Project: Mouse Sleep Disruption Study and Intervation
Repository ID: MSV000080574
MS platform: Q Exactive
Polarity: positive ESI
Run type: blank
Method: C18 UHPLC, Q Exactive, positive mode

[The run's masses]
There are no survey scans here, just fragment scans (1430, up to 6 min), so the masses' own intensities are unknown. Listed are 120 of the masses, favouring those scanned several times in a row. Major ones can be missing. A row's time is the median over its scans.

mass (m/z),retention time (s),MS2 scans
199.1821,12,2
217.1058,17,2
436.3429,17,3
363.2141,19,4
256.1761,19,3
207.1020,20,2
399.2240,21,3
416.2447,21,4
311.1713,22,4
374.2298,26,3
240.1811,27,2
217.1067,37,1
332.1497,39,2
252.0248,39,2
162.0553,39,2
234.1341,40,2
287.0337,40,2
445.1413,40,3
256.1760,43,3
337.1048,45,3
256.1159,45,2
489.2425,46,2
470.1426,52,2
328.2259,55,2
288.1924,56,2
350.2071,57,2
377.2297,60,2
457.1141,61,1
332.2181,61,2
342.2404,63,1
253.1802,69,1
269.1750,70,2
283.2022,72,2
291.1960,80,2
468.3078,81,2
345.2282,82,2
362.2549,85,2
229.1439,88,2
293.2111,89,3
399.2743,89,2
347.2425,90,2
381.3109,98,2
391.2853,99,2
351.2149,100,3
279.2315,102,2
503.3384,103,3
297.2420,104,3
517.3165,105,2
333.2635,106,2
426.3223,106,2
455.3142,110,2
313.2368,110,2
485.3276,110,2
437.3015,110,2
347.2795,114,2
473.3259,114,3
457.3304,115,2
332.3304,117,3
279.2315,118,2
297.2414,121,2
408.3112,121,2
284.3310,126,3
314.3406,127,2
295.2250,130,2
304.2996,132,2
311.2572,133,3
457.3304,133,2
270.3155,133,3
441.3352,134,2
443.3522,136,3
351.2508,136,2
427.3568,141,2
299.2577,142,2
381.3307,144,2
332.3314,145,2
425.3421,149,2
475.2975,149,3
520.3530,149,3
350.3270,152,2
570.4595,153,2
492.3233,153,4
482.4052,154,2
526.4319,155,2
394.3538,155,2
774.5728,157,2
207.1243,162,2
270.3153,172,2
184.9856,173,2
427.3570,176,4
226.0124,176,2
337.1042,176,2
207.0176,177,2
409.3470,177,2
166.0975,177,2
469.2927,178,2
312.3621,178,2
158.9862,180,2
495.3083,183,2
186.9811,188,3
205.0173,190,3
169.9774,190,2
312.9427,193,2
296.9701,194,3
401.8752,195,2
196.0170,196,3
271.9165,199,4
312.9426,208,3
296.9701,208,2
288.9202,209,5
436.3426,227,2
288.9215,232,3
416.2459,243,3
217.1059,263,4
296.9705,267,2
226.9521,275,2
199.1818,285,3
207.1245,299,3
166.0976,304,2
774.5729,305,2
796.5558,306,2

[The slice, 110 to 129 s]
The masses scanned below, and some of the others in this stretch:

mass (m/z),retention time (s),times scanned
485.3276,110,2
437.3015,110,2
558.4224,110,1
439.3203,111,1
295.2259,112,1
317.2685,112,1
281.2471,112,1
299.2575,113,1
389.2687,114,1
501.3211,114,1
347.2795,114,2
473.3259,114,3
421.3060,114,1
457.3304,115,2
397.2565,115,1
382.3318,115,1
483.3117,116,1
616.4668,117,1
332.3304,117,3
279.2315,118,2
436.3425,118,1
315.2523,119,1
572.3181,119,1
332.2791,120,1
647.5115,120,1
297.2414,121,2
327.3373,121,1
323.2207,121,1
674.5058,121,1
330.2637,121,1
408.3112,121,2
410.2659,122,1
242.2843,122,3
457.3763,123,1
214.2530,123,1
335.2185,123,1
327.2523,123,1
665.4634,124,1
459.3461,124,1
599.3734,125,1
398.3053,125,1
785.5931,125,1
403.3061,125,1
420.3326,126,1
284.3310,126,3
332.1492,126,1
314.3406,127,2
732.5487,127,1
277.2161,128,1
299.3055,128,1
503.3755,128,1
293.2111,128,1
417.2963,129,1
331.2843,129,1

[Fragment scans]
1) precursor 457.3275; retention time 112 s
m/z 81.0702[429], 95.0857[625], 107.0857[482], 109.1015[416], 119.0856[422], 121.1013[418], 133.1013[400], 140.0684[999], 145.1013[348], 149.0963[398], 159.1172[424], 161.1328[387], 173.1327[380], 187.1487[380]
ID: C29H45O4+; most likely C29H44O4 as [M+H]+. No structure assigned.
Fragment ions: m/z 187.1487 C14H19+; m/z 173.1327 C13H17+; m/z 161.1328 C12H17+; m/z 159.1172 C12H15+; m/z 149.0963 C10H13O+; m/z 145.1013 C11H13+; m/z 133.1013 C10H13+; m/z 121.1013 C9H13+; m/z 119.0856 C9H11+; m/z 109.1015 C8H13+; m/z 107.0857 C8H11+; m/z 95.0857 C7H11+; m/z 81.0702 C6H9+

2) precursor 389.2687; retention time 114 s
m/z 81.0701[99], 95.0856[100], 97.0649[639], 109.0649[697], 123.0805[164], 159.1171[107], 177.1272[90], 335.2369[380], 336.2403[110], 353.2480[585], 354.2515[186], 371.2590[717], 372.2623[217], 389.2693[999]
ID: The ion is C24H37O4+. Likely class: Steroids and steroid derivatives.
Fragment ions: m/z 389.2693 precursor; m/z 371.2590 C24H35O3+ loss of H2O; m/z 353.2480 C24H33O2+ loss of 2 H2O; m/z 335.2369 C24H31O+ loss of 3 H2O; m/z 177.1272 C12H17O+; m/z 159.1171 C12H15+; m/z 123.0805 C8H11O+; m/z 109.0649 C7H9O+; m/z 97.0649 C6H9O+; m/z 95.0856 C7H11+; m/z 81.0701 C6H9+

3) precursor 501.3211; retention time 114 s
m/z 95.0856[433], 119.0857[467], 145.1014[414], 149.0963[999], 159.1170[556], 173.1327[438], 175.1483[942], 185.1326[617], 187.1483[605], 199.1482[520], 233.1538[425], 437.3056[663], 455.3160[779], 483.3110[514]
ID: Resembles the [M+H]+ spectrum of ilexgeninA (CC1CCC2(C(=O)O)CCC3(C)C(=CCC4C5(C)CCC(O)C(C)(C(=O)O)C5CCC43C)C2C1(C)O, m/z 503.3367); the precursor differs by -H2. That gives C30H44O6 ([M+H]+). Treat the relationship as a lead only.
Fragment ions: m/z 483.3110 C30H43O5+ loss of H2O; m/z 437.3056 C29H41O3+ loss of CH2O2 + H2O; m/z 199.1482 C15H19+; m/z 187.1483 C14H19+; m/z 185.1326 C14H17+; m/z 175.1483 C13H19+; m/z 173.1327 C13H17+; m/z 159.1170 C12H15+; m/z 145.1014 C11H13+; m/z 119.0857 C9H11+; m/z 95.0856 C7H11+

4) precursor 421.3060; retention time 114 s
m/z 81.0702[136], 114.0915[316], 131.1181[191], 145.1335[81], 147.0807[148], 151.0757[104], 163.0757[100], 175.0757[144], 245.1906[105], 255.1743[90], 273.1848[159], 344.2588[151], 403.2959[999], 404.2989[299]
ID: Best ion formula, uncertain: C24H41N2O4+.
Fragment ions: m/z 403.2959 C24H39N2O3+ loss of H2O; m/z 344.2588 C22H34NO2+ loss of C2H7NO2; m/z 273.1848 C18H25O2+; m/z 245.1906 C17H25O+; m/z 175.0757 C11H11O2+; m/z 163.0757 C10H11O2+; m/z 151.0757 C9H11O2+; m/z 147.0807 C10H11O+; m/z 145.1335 C7H17N2O+; m/z 131.1181 C6H15N2O+; m/z 114.0915 C6H12NO+; m/z 81.0702 C6H9+

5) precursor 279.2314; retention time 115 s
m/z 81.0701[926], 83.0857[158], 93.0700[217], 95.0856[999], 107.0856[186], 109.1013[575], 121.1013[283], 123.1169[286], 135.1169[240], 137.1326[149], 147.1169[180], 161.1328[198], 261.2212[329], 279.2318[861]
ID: The ion is C18H31O2+. Likely class: Fatty Acyls.
Fragment ions: m/z 279.2318 precursor; m/z 261.2212 C18H29O+ loss of H2O; m/z 161.1328 C12H17+; m/z 147.1169 C11H15+; m/z 137.1326 C10H17+; m/z 135.1169 C10H15+; m/z 123.1169 C9H15+; m/z 121.1013 C9H13+; m/z 109.1013 C8H13+; m/z 107.0856 C8H11+; m/z 95.0856 C7H11+; m/z 93.0700 C7H9+; m/z 83.0857 C6H11+; m/z 81.0701 C6H9+

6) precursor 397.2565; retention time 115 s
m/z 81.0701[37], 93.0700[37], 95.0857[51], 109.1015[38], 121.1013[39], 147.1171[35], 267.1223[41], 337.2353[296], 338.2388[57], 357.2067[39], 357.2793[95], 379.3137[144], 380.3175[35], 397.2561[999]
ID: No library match. Formula: undetermined. Precursor loses C2H4O2 to 337.2353. By mass alone: 147.1171 C11H15+, 121.1013 C9H13+, 109.1015 C8H13+, 95.0857 C7H11+, 93.0700 C7H9+, 81.0701 C6H9+.

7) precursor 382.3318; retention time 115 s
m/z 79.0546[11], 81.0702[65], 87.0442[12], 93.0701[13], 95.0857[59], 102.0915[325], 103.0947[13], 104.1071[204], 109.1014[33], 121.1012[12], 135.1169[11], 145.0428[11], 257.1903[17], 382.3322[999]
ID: The ion is C23H44NO3+. Likely class: Fatty Acyls.
Fragment ions: m/z 382.3322 precursor; m/z 109.1014 C8H13+; m/z 104.1071 C5H14NO+; m/z 102.0915 C5H12NO+; m/z 95.0857 C7H11+; m/z 81.0702 C6H9+

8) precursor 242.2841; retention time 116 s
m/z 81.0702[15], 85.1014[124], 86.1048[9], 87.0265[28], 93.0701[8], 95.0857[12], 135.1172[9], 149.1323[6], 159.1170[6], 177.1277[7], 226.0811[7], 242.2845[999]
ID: The ion is C16H36N+. Likely class: Organonitrogen compounds. This scan alone may not settle the call.
Fragment ions: m/z 242.2845 precursor; m/z 85.1014 C6H13+

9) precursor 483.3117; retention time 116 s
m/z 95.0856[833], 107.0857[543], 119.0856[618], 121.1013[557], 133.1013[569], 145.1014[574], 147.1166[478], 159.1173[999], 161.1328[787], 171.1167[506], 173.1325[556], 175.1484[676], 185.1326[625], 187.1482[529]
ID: Elutes with scan 3, and together they fit one molecule, C30H44O6, as [M+H]+ there and [M+H-H2O]+ here. The ion is then C30H43O5+.
Fragment ions: m/z 187.1482 C14H19+; m/z 185.1326 C14H17+; m/z 175.1484 C13H19+; m/z 173.1325 C13H17+; m/z 171.1167 C13H15+; m/z 161.1328 C12H17+; m/z 159.1173 C12H15+; m/z 147.1166 C11H15+; m/z 145.1014 C11H13+; m/z 133.1013 C10H13+; m/z 121.1013 C9H13+; m/z 119.0856 C9H11+; m/z 107.0857 C8H11+; m/z 95.0856 C7H11+

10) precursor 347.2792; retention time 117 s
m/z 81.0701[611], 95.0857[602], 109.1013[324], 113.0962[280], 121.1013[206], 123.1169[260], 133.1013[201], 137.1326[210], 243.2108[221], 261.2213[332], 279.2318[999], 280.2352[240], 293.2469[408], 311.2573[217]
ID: C19H39O5+; most likely C19H38O5 as [M+H]+. No structure assigned. Likely class: Fatty Acyls.
Fragment ions: m/z 311.2573 C19H35O3+ loss of 2 H2O; m/z 293.2469 C19H33O2+ loss of 3 H2O; m/z 279.2318 C18H31O2+; m/z 261.2213 C18H29O+; m/z 243.2108 C18H27+; m/z 137.1326 C10H17+; m/z 133.1013 C10H13+; m/z 123.1169 C9H15+; m/z 121.1013 C9H13+; m/z 113.0962 C7H13O+; m/z 109.1013 C8H13+; m/z 95.0857 C7H11+; m/z 81.0701 C6H9+
Ranked candidates for C19H38O5 [M+H]+: methyl 9,10,18-trihydroxyoctadecanoate, COC(=O)CCCCCCCC(O)C(O)CCCCCCCCO, p=4%; 9,18-dihydroxy-10-methoxyoctadecanoic acid, COC(CCCCCCCCO)C(O)CCCCCCCC(=O)O, p=4%; 10,18-dihydroxy-9-methoxyoctadecanoic acid, COC(CCCCCCCC(=O)O)C(O)CCCCCCCCO, p=4%; none of these, p=88%

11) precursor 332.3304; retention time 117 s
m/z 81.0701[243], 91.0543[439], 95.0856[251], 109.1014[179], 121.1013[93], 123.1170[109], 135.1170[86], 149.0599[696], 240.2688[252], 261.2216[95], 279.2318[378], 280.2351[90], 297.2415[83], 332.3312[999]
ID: Best ion formula, uncertain: C23H42N+. This scan alone may not settle the call.
Fragment ions: m/z 332.3312 precursor; m/z 240.2688 C16H34N+ loss of C7H8; m/z 135.1170 C10H15+; m/z 123.1170 C9H15+; m/z 121.1013 C9H13+; m/z 109.1014 C8H13+; m/z 95.0856 C7H11+; m/z 91.0543 C7H7+; m/z 81.0701 C6H9+

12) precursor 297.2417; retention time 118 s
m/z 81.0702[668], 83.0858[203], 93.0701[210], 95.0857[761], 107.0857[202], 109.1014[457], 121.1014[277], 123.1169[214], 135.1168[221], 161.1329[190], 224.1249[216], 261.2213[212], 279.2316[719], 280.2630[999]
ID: The ion is C18H33O3+.
Fragment ions: m/z 279.2316 C18H31O2+ loss of H2O; m/z 261.2213 C18H29O+ loss of 2 H2O; m/z 161.1329 C12H17+; m/z 135.1168 C10H15+; m/z 123.1169 C9H15+; m/z 121.1014 C9H13+; m/z 109.1014 C8H13+; m/z 107.0857 C8H11+; m/z 95.0857 C7H11+; m/z 93.0701 C7H9+; m/z 83.0858 C6H11+; m/z 81.0702 C6H9+

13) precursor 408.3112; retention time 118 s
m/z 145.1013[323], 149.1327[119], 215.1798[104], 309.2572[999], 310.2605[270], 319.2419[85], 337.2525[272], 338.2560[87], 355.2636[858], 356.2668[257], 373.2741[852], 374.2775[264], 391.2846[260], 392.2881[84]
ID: Tentative: 12-Ketolithocholic acid (C24H38O4, [M+NH4]+), CC(CCC(=O)O)C1CCC2C3CCC4CC(O)CCC4(C)C3CC(=O)C12C, or a close isomer. Belongs to Steroids and steroid derivatives.
Fragment ions: m/z 391.2846 C24H39O4+ loss of NH3; m/z 373.2741 C24H37O3+ loss of H2O + NH3; m/z 355.2636 C24H35O2+ loss of 2 H2O + NH3; m/z 337.2525 C24H33O+; m/z 309.2572 C23H33+; m/z 215.1798 C16H23+; m/z 149.1327 C11H17+; m/z 145.1013 C11H13+

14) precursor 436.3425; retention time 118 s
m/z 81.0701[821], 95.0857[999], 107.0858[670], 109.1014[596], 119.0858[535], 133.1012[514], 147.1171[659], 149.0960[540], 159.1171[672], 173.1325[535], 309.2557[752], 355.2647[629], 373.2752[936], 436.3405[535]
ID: The ion is C26H46NO4+. Likely class: Steroids and steroid derivatives.
Fragment ions: m/z 436.3405 precursor; m/z 373.2752 C24H37O3+; m/z 355.2647 C24H35O2+; m/z 173.1325 C13H17+; m/z 159.1171 C12H15+; m/z 149.0960 C10H13O+; m/z 147.1171 C11H15+; m/z 133.1012 C10H13+; m/z 119.0858 C9H11+; m/z 109.1014 C8H13+; m/z 107.0858 C8H11+; m/z 95.0857 C7H11+; m/z 81.0701 C6H9+

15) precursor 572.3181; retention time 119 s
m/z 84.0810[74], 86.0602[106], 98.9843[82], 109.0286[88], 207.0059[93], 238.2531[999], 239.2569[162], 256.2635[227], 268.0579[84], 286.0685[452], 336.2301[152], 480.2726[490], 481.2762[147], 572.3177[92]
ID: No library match. Ranked ion formulas (unconfirmed): C30H47NNaO8+ 0.11. By mass alone: 86.0602 C4H8NO+, 84.0810 C5H10N+.

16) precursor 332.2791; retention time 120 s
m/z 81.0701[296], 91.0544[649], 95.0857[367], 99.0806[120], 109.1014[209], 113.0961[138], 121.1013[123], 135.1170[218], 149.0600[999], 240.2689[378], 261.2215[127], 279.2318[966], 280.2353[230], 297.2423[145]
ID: The ion is C18H38NO4+. Likely class: Fatty Acyls.
Fragment ions: m/z 297.2423 C18H33O3+ loss of H2O + NH3; m/z 279.2318 C18H31O2+ loss of 2 H2O + NH3; m/z 261.2215 C18H29O+; m/z 240.2689 C16H34N+ loss of C2H4O4; m/z 135.1170 C10H15+; m/z 121.1013 C9H13+; m/z 113.0961 C7H13O+; m/z 109.1014 C8H13+; m/z 99.0806 C6H11O+; m/z 95.0857 C7H11+; m/z 91.0544 C7H7+; m/z 81.0701 C6H9+

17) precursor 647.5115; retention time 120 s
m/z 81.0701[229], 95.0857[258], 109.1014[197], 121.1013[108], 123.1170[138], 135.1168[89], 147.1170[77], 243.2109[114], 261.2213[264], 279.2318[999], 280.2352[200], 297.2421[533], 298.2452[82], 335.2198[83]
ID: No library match. Ranked ion formulas (unconfirmed): C36H71O9+ 0.32. By mass alone: 147.1170 C11H15+, 135.1168 C10H15+, 123.1170 C9H15+, 121.1013 C9H13+, 109.1014 C8H13+, 95.0857 C7H11+, 81.0701 C6H9+.

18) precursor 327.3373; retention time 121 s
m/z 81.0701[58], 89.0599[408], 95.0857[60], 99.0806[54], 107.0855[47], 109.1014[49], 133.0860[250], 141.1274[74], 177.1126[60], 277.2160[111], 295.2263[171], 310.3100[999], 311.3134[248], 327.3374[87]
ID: C20H43N2O+; most likely C20H42N2O as [M+H]+. No structure assigned.

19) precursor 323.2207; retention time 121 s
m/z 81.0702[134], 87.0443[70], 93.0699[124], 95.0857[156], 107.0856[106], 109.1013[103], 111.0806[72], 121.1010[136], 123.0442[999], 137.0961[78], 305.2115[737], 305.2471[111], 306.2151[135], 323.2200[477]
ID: The ion is C19H31O4+.
Fragment ions: m/z 323.2200 precursor; m/z 305.2115 C19H29O3+ loss of H2O; m/z 137.0961 C9H13O+; m/z 123.0442 C7H7O2+; m/z 121.1010 C9H13+; m/z 111.0806 C7H11O+; m/z 109.1013 C8H13+; m/z 107.0856 C8H11+; m/z 95.0857 C7H11+; m/z 93.0699 C7H9+; m/z 87.0443 C4H7O2+; m/z 81.0702 C6H9+

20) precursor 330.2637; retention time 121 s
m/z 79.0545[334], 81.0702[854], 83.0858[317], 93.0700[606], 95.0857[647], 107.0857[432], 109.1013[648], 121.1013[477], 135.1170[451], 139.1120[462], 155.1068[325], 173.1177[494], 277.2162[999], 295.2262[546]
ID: C18H36NO4+; most likely C18H32O4 as [M+NH4]+. No structure assigned.
Fragment ions: m/z 295.2262 C18H31O3+ loss of H2O + NH3; m/z 277.2162 C18H29O2+ loss of 2 H2O + NH3; m/z 173.1177 C9H17O3+; m/z 155.1068 C9H15O2+; m/z 139.1120 C9H15O+; m/z 135.1170 C10H15+; m/z 121.1013 C9H13+; m/z 109.1013 C8H13+; m/z 107.0857 C8H11+; m/z 95.0857 C7H11+; m/z 93.0700 C7H9+; m/z 83.0858 C6H11+; m/z 81.0702 C6H9+; m/z 79.0545 C6H7+

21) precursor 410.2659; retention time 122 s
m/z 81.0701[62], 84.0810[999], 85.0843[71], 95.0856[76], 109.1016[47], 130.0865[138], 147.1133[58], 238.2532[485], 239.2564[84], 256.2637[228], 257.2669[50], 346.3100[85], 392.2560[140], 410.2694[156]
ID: Likely the lipid LPE O-14:1 (C19H40NO6P, [M+H]+).
Fragment ions: m/z 410.2694 precursor; m/z 392.2560 C19H39NO5P+ loss of H2O; m/z 256.2637 C16H34NO+; m/z 238.2532 C16H32N+; m/z 130.0865 C6H12NO2+; m/z 109.1016 C8H13+; m/z 95.0856 C7H11+; m/z 84.0810 C5H10N+; m/z 81.0701 C6H9+

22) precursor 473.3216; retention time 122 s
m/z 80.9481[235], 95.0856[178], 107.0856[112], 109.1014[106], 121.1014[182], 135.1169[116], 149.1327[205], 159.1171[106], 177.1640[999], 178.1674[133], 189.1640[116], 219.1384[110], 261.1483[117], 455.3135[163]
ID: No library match. Ranked ion formulas (unconfirmed): C24H45N2O7+ 0.58. The first would be C24H44N2O7 as [M+H]+. If C24H45N2O7+: assigned ions: 455.3135 C24H43N2O6+, 219.1384 C14H19O2+, 189.1640 C14H21+, 177.1640 C13H21+, 159.1171 C12H15+, 149.1327 C11H17+, 135.1169 C10H15+, 121.1014 C9H13+, 109.1014 C8H13+, 107.0856 C8H11+, 95.0856 C7H11+. Precursor loses H2O to 455.3135.

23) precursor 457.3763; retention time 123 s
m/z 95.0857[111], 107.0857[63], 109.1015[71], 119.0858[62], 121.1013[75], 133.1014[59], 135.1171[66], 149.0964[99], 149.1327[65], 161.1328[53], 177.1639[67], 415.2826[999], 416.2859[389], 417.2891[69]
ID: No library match. Formula: undetermined. By mass alone: 161.1328 C12H17+, 149.1327 C11H17+, 135.1171 C10H15+, 133.1014 C10H13+, 121.1013 C9H13+, 119.0858 C9H11+, 109.1015 C8H13+, 107.0857 C8H11+, 95.0857 C7H11+.

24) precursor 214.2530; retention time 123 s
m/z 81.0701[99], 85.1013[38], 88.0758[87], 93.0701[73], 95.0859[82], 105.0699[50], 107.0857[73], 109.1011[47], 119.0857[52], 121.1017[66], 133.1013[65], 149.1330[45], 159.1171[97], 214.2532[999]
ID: C14H32N+; most likely C14H31N as [M+H]+. No structure assigned.

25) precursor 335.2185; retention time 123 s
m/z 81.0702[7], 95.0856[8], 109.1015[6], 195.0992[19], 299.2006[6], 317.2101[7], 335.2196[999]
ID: Appears at about the same time as scan 20, and the two masses fit one molecule, C18H32O4, as [M+NH4]+ there and [M+Na]+ here. The ion is then C18H32NaO4+.
Fragment ions: m/z 335.2196 precursor; m/z 317.2101 C18H30NaO3+ loss of H2O; m/z 195.0992 C9H16NaO3+; m/z 109.1015 C8H13+; m/z 95.0856 C7H11+; m/z 81.0702 C6H9+
Ranked candidates for C18H32O4 [M+Na]+: 9-hydroxy-9-[(1E,3Z)-nona-1,3-dienoxy]nonanoic acid, CCCCCC=CC=COC(O)CCCCCCCC(=O)O, p=7%; none of these, p=93%

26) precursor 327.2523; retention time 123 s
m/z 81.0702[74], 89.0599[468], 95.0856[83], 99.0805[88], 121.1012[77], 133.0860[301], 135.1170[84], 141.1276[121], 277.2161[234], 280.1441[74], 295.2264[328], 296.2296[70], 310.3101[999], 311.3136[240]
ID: Best ion formula, uncertain: C19H35O4+.
Fragment ions: m/z 295.2264 C18H31O3+ loss of CH4O; m/z 277.2161 C18H29O2+; m/z 141.1276 C9H17O+; m/z 135.1170 C10H15+; m/z 121.1012 C9H13+; m/z 99.0805 C6H11O+; m/z 95.0856 C7H11+; m/z 81.0702 C6H9+

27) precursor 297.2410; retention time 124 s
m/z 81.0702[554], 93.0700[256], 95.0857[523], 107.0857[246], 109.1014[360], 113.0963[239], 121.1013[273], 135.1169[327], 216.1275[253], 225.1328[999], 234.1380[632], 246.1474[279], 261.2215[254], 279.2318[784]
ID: The ion is C18H33O3+.
Fragment ions: m/z 279.2318 C18H31O2+ loss of H2O; m/z 261.2215 C18H29O+ loss of 2 H2O; m/z 135.1169 C10H15+; m/z 121.1013 C9H13+; m/z 113.0963 C7H13O+; m/z 109.1014 C8H13+; m/z 107.0857 C8H11+; m/z 95.0857 C7H11+; m/z 93.0700 C7H9+; m/z 81.0702 C6H9+

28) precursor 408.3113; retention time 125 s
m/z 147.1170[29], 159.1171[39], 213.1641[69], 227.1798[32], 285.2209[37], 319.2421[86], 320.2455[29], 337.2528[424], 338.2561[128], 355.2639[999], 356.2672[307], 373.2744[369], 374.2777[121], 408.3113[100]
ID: [M+NH4]+ of C24H38O4; a weak lead is 7alpha-hydroxy-3-oxo-5beta-cholan-24-oate, CC(CCC(=O)O)C1CCC2C3C(O)CC4CC(=O)CCC4(C)C3CCC12C or something close to it. Likely class: Steroids and steroid derivatives.
Fragment ions: m/z 408.3113 precursor; m/z 373.2744 C24H37O3+ loss of H2O + NH3; m/z 355.2639 C24H35O2+ loss of 2 H2O + NH3; m/z 337.2528 C24H33O+; m/z 319.2421 C24H31+; m/z 213.1641 C16H21+
Ranked candidates for C24H38O4 [M+NH4]+: 7alpha-hydroxy-3-oxo-5beta-cholan-24-oate, CC(CCC(=O)O)C1CCC2C3C(O)CC4CC(=O)CCC4(C)C3CCC12C, p=41%; 12alpha-hydroxy-3-oxo-5beta-cholan-24-oate, CC(CCC(=O)O)C1CCC2C3CCC4CC(=O)CCC4(C)C3CC(O)C12C, p=24%; 3beta-Hydroxy-11-oxo-5beta-cholan-24-oic Acid, CC(CCC(=O)O)C1CCC2C3CCC4CC(O)CCC4(C)C3C(=O)CC12C, p=6%; CC(CCC(=O)O)C1CCC2C3CC(=O)C4CC(O)CCC4(C)C3CCC12C, p=5%; none of these, p=24%

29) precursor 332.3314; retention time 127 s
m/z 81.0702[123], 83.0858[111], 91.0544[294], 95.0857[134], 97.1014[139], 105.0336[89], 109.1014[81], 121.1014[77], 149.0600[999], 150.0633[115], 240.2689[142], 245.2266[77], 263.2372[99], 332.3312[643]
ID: Best ion formula, uncertain: C23H42N+.

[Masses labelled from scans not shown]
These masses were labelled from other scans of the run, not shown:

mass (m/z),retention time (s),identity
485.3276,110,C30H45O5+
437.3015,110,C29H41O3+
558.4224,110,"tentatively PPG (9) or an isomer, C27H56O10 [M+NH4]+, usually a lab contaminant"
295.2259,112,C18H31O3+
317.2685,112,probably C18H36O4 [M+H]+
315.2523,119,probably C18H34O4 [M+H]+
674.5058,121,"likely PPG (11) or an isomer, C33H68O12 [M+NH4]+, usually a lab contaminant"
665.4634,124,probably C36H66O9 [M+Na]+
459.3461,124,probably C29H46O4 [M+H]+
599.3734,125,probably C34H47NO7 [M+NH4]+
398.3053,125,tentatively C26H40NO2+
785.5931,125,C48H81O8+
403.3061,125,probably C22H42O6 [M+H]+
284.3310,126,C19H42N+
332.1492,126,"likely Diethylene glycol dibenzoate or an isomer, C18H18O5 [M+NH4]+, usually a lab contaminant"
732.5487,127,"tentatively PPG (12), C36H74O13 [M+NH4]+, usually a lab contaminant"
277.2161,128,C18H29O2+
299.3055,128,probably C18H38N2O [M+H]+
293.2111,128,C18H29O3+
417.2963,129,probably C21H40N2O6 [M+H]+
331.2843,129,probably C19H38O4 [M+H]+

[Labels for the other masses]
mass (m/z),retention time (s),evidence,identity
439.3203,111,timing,probably [M+H-H2O]+ of the molecule that gives 457.3304 (C29H44O4)
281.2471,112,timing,probably [M+H-2H2O]+ of the molecule that gives 317.2685 (C18H36O4)
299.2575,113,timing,probably [M+H-H2O]+ of the molecule that gives 317.2685 (C18H36O4)
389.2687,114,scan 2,C24H37O4+
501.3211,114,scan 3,probably C30H44O6 [M+H]+
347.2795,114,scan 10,probably C19H38O5 [M+H]+
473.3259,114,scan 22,unlabelled
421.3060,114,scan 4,tentatively C24H41N2O4+
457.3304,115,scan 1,probably C29H44O4 [M+H]+
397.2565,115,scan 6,unlabelled
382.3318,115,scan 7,C23H44NO3+
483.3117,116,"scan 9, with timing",probably [M+H-H2O]+ of the molecule that gives 501.3211 (C30H44O6)
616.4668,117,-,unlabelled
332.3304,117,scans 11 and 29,tentatively C23H42N+
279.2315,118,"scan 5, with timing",probably [M+H-2H2O]+ of the molecule that gives 315.2523 (C18H34O4)
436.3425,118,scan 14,C26H46NO4+
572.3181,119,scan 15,unlabelled
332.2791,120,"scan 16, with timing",probably [M+NH4]+ of the molecule that gives 315.2523 (C18H34O4)
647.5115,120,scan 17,unlabelled
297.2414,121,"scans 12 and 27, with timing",probably [M+H-H2O]+ of the molecule that gives 315.2523 (C18H34O4)
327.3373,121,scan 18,probably C20H42N2O [M+H]+
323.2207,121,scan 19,C19H31O4+
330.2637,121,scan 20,probably C18H32O4 [M+NH4]+
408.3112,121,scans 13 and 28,"tentatively 12-Ketolithocholic acid or an isomer, C24H38O4 [M+NH4]+"
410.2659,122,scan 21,"likely LPE O-14:1, C19H40NO6P [M+H]+"
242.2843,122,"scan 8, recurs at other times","probably C16H36N+ (perhaps background, or a peak's tail)"
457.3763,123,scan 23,unlabelled
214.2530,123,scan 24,probably C14H31N [M+H]+
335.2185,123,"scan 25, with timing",probably [M+Na]+ of the molecule that gives 330.2637 (C18H32O4)
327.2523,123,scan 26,tentatively C19H35O4+
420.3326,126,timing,probably [M+NH4]+ of the molecule that gives 403.3061 (C22H42O6)
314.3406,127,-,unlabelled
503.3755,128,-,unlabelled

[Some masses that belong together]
- At 112 s, 3 masses probably come from one molecule, C18H36O4: 317.2685 [M+H]+, 299.2575 [M+H-H2O]+ and 281.2471 [M+H-2H2O]+.
- At 114 s, 2 masses probably come from one molecule, C30H44O6: 501.3211 [M+H]+ and 483.3117 [M+H-H2O]+.
- At 115 s, 2 masses probably come from one molecule, C29H44O4: 457.3304 [M+H]+ and 439.3203 [M+H-H2O]+.
- At 119 s, 4 masses probably come from one molecule, C18H34O4: 315.2523 [M+H]+, 332.2791 [M+NH4]+, 297.2414 [M+H-H2O]+ and 279.2315 [M+H-2H2O]+.
- At 121 s, 2 masses probably come from one molecule, C18H32O4: 330.2637 [M+NH4]+ and 335.2185 [M+Na]+.
- At 125 s, 2 masses probably come from one molecule, C22H42O6: 403.3061 [M+H]+ and 420.3326 [M+NH4]+.